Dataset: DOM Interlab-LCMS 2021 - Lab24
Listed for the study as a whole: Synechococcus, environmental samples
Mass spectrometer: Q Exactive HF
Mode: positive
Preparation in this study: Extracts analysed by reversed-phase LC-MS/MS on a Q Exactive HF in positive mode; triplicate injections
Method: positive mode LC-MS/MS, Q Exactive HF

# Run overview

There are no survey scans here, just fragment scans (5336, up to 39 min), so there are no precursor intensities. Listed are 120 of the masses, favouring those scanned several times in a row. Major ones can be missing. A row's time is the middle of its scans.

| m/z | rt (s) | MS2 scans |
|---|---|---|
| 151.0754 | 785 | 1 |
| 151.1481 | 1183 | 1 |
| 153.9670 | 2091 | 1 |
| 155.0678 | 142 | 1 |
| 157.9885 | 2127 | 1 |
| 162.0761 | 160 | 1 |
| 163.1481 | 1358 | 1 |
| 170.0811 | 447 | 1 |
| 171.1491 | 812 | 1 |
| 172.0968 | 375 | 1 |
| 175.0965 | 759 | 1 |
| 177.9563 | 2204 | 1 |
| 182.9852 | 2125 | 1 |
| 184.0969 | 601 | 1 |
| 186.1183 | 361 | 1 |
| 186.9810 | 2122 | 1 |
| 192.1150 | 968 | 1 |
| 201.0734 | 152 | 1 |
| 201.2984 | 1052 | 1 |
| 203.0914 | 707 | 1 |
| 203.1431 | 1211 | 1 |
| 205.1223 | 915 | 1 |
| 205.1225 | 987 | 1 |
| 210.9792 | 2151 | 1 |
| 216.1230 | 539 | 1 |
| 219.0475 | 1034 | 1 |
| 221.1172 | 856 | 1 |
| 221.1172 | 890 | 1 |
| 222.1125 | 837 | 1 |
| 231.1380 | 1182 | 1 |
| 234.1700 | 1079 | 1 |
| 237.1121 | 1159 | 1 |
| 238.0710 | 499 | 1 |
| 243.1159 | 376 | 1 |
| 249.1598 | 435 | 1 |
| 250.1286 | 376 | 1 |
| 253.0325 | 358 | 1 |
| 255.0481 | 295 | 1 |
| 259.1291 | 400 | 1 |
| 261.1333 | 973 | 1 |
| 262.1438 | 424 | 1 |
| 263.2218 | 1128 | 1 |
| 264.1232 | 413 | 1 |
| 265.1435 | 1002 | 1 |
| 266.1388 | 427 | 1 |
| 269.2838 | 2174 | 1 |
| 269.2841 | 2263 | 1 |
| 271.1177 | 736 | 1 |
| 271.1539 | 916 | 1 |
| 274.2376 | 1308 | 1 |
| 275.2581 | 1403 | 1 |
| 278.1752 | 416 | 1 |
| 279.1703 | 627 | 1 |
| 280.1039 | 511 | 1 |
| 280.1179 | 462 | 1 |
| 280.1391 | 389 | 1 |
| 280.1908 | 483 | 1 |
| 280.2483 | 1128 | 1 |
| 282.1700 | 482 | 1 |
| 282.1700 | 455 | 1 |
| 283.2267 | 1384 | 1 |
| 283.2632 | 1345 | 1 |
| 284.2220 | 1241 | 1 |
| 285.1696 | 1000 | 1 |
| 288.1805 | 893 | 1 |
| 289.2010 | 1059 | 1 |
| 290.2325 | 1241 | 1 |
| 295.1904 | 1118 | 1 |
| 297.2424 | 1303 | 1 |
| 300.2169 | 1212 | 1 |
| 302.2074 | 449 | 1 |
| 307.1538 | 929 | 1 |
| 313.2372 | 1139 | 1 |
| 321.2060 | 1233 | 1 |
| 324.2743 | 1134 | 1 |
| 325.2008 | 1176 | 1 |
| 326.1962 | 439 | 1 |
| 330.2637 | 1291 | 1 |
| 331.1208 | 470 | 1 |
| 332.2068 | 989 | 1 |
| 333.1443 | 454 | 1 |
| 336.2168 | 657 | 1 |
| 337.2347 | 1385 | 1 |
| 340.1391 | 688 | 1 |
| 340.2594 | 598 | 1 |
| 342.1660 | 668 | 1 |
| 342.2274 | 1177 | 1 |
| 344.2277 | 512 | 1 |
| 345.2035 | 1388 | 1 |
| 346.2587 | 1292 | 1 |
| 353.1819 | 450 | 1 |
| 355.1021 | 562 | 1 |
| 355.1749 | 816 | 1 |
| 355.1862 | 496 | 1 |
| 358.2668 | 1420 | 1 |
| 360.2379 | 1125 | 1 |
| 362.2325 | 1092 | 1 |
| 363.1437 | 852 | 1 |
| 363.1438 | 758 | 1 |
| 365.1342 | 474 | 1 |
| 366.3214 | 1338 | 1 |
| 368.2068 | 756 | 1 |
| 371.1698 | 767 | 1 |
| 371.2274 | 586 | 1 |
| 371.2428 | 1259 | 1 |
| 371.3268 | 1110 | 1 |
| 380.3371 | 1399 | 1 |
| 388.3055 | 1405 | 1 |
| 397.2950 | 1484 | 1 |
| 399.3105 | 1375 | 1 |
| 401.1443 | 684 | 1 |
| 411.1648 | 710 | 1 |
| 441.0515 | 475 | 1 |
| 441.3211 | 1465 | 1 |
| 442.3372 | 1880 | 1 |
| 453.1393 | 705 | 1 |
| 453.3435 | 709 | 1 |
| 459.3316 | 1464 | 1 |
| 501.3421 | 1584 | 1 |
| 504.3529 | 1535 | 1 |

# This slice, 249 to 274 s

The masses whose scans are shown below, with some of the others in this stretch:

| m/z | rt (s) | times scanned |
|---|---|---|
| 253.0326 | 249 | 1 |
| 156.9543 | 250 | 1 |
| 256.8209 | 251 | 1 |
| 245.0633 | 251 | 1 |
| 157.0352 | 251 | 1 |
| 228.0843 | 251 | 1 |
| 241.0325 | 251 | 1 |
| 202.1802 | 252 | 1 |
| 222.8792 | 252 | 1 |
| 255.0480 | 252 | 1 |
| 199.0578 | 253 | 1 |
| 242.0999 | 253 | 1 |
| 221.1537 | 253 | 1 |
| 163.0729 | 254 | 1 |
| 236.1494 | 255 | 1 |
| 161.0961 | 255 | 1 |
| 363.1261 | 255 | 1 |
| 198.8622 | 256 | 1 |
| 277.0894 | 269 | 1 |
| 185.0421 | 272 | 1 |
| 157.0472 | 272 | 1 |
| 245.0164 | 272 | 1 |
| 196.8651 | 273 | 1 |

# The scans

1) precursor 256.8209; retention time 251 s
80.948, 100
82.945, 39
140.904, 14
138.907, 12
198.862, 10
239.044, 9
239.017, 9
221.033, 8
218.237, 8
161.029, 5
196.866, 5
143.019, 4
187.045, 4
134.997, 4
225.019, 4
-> Likely inorganic or metal-containing ion. Confidence 0.80.

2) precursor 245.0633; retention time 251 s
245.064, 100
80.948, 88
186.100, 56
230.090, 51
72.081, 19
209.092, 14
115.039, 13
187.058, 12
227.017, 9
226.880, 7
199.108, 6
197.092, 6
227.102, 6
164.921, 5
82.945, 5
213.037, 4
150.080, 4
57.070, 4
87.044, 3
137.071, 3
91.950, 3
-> Fragments with one fitting formula: 115.039 C5H7O3+.

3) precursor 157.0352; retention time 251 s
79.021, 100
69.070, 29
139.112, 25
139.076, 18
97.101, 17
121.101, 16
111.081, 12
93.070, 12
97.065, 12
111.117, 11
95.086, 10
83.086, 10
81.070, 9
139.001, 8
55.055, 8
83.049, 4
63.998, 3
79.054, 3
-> Assigned product ions: 79.021 C2H7OS+, 55.055 C4H7+. Ion formula probably C4H13O2S2+. Some main peaks are unassigned, so the spectrum may be mixed.

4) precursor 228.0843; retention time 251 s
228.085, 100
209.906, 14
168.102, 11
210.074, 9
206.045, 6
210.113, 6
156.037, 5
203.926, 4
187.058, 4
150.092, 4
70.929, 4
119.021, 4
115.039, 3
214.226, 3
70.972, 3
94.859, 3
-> Ion formula probably C8H15NNaO5+. The call may need more than this one scan.

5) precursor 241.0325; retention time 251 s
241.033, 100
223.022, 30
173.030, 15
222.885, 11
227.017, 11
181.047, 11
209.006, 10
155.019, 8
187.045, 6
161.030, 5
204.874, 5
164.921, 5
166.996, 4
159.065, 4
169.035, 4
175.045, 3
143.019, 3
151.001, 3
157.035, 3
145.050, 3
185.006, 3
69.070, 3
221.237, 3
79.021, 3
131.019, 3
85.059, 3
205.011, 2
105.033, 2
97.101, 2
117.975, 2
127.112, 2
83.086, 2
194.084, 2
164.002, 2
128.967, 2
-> Mass differences fit H2O to 223.022, CH4O to 209.006. Fragments with one fitting formula: 145.050 C6H9O4+, 105.033 C7H5O+.

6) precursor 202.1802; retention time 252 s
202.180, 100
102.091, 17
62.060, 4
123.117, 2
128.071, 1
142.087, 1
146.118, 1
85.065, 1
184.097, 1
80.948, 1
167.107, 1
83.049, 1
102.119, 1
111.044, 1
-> Fragment formulas: 146.118 C7H16NO2+, 123.117 C9H15+, 102.091 C5H12NO+, 62.060 C2H8NO+. Likely 4-Hydroxy-1-(2-hydroxyethyl)-2,2,6,6-tetramethylpiperidine, CC1(C)CC(O)CC(C)(C)N1CCO (C11H23NO2, [M+H]+). Confidence 0.77. Likely class: Piperidines.
Chance of each structure for C11H23NO2 [M+H]+: 4-Hydroxy-1-(2-hydroxyethyl)-2,2,6,6-tetramethylpiperidine, CC1(C)CC(O)CC(C)(C)N1CCO 0.77; 1-(2-hydroxyethyl)-2,2,5,6-tetramethylpiperidin-4-ol, CC1C(O)CC(C)(C)N(CCO)C1C 0.04; 1-(2-hydroxyethyl)-2,2,5,5-tetramethylpiperidin-4-ol, CC1(C)CN(CCO)C(C)(C)CC1O 0.04; other 0.15

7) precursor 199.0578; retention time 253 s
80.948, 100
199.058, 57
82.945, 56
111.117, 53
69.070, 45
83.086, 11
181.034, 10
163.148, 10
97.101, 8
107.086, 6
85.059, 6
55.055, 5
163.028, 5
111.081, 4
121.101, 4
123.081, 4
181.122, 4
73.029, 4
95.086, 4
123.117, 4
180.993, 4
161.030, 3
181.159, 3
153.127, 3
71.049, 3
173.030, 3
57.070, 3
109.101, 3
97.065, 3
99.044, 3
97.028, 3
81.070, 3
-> Fragment formulas: 69.070 C5H9+, 55.055 C4H7+. Ion formula probably C7H12NaO5+. Some main peaks are unassigned, so the spectrum may be mixed.

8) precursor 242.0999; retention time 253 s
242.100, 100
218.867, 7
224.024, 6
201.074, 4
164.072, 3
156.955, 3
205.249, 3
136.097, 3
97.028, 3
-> The ion is C9H17NNaO5+. This ion alone may not settle the call.

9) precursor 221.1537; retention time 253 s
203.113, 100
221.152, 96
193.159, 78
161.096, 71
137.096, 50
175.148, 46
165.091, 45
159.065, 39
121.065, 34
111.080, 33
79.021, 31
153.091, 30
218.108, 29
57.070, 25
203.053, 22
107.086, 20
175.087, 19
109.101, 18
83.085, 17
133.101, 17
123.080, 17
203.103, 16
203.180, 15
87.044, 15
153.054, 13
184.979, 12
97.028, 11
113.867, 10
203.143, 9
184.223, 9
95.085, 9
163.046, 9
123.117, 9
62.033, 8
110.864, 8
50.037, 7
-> Assigned ions: 193.159 C13H21O+, 161.096 C11H13O+, 137.096 C9H13O+. C14H21O2+; most likely C14H20O2 as [M+H]+. No structure assigned. Confidence 0.78.
Chance of each structure for C14H20O2 [M+H]+: 2,6-Di-tert-butyl-1,4-benzoquinone, CC(C)(C)C1=CC(=O)C=C(C(C)(C)C)C1=O 0.06; 3,5-Di-tert-butyl-o-benzoquinone, CC(C)(C)C1=CC(=O)C(=O)C(C(C)(C)C)=C1 0.06; other 0.88

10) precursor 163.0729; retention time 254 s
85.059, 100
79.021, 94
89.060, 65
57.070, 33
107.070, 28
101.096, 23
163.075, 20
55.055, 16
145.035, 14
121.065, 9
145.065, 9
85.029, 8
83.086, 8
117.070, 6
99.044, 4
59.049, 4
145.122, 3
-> Assigned product ions: 145.065 C10H9O+, 121.065 C8H9O+, 85.029 C4H5O2+, 55.055 C4H7+. C10H11O2+; most likely C10H10O2 as [M+H]+. No structure assigned. Some main peaks are unassigned, so the spectrum may be mixed.

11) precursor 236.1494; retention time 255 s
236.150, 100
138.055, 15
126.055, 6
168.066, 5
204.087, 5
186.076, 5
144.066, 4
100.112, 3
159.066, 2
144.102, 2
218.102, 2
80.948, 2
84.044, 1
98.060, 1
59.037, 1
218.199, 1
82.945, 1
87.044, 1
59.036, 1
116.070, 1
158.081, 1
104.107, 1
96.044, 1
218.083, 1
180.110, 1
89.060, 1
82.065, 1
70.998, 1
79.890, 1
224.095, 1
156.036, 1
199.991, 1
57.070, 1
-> Ion formula probably C10H22NO5+. The call may need more than this one scan. Confidence 0.59.
Chance of each structure for C10H21NO5 [M]+: C[N+](C)(C)C(CCOCC(O)CO)C(=O)[O-] 0.29; other 0.71

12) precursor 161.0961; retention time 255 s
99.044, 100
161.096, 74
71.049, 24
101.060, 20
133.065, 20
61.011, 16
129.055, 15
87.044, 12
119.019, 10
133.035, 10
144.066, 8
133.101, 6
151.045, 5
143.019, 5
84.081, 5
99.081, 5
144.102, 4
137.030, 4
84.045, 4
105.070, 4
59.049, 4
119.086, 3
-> Ion formula probably C11H13O+. This scan alone may not settle the call.

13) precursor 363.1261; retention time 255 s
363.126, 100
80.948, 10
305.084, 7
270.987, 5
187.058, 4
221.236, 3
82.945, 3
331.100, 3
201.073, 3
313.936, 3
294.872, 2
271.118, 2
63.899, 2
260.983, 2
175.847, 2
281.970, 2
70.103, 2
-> Fragments: 331.100 C12H20NaO9+, 305.084 C10H18NaO9+, 187.058 C6H12NaO5+. C13H24NaO10+; most likely C13H24O10 as [M+Na]+. No structure assigned.

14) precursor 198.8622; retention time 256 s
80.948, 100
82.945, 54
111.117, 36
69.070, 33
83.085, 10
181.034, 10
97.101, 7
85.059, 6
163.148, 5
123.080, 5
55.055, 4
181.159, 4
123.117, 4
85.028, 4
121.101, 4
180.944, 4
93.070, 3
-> No annotation.

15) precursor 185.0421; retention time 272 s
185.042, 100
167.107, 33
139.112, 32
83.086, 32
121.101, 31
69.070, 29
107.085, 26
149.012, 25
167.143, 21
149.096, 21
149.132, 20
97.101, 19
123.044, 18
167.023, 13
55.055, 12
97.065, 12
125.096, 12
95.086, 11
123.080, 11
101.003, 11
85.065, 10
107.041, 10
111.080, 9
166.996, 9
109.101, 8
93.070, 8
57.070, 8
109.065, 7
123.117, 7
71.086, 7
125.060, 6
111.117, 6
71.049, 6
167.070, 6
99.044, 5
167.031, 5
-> Assigned ions: 71.049 C4H7O+, 57.070 C4H9+, 55.055 C4H7+. The ion is C6H10NaO5+.

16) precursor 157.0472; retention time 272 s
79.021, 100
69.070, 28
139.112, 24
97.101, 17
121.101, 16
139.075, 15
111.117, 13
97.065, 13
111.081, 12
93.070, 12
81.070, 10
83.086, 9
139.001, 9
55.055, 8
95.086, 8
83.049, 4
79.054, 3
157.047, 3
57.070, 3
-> Ion formula probably C5H10NaO4+. Some main peaks are unassigned, so the spectrum may be mixed.

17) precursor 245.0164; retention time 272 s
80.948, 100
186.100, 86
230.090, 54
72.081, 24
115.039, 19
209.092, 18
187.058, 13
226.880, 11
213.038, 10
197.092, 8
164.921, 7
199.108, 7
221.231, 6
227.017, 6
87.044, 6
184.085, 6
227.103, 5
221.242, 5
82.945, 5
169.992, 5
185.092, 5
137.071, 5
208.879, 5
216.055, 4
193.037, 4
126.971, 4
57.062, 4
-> No confident match or formula.

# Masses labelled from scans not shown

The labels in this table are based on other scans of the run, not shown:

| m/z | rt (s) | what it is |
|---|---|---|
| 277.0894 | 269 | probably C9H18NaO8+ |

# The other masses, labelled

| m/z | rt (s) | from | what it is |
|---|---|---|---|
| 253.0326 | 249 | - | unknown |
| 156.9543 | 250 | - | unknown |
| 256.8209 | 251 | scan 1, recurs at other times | probably an inorganic or metal-containing ion (perhaps background, or a peak's tail) |
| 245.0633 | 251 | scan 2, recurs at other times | unknown (perhaps background, or a peak's tail) |
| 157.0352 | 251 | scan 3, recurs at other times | tentatively C4H13O2S2+ (the spectrum may be mixed) (perhaps background, or a peak's tail) |
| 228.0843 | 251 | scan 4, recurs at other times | tentatively C8H15NNaO5+ (perhaps background, or a peak's tail) |
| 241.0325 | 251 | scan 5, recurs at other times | unknown (perhaps background, or a peak's tail) |
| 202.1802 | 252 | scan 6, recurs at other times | likely 4-Hydroxy-1-(2-hydroxyethyl)-2,2,6,6-tetramethylpiperidine, C11H23NO2 [M+H]+, usually a lab contaminant (perhaps background, or a peak's tail) |
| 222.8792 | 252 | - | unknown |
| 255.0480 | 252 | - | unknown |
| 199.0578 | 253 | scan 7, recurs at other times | tentatively C7H12NaO5+ (the spectrum may be mixed) (perhaps background, or a peak's tail) |
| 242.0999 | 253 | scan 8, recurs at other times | probably C9H17NNaO5+ (perhaps background, or a peak's tail) |
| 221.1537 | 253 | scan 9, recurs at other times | probably C14H20O2 [M+H]+ (perhaps background, or a peak's tail) |
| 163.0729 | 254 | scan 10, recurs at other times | probably C10H10O2 [M+H]+ (the spectrum may be mixed) (perhaps background, or a peak's tail) |
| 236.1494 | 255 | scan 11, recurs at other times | tentatively C10H22NO5+ (perhaps background, or a peak's tail) |
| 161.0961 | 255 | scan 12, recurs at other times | tentatively C11H13O+ (perhaps background, or a peak's tail) |
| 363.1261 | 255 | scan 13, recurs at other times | probably C13H24O10 [M+Na]+ (perhaps background, or a peak's tail) |
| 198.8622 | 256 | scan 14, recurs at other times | unknown (perhaps background, or a peak's tail) |
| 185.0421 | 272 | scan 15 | probably C6H10NaO5+ |
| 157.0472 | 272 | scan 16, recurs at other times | tentatively C5H10NaO4+ (the spectrum may be mixed) (perhaps background, or a peak's tail) |
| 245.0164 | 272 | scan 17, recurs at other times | unknown (perhaps background, or a peak's tail) |
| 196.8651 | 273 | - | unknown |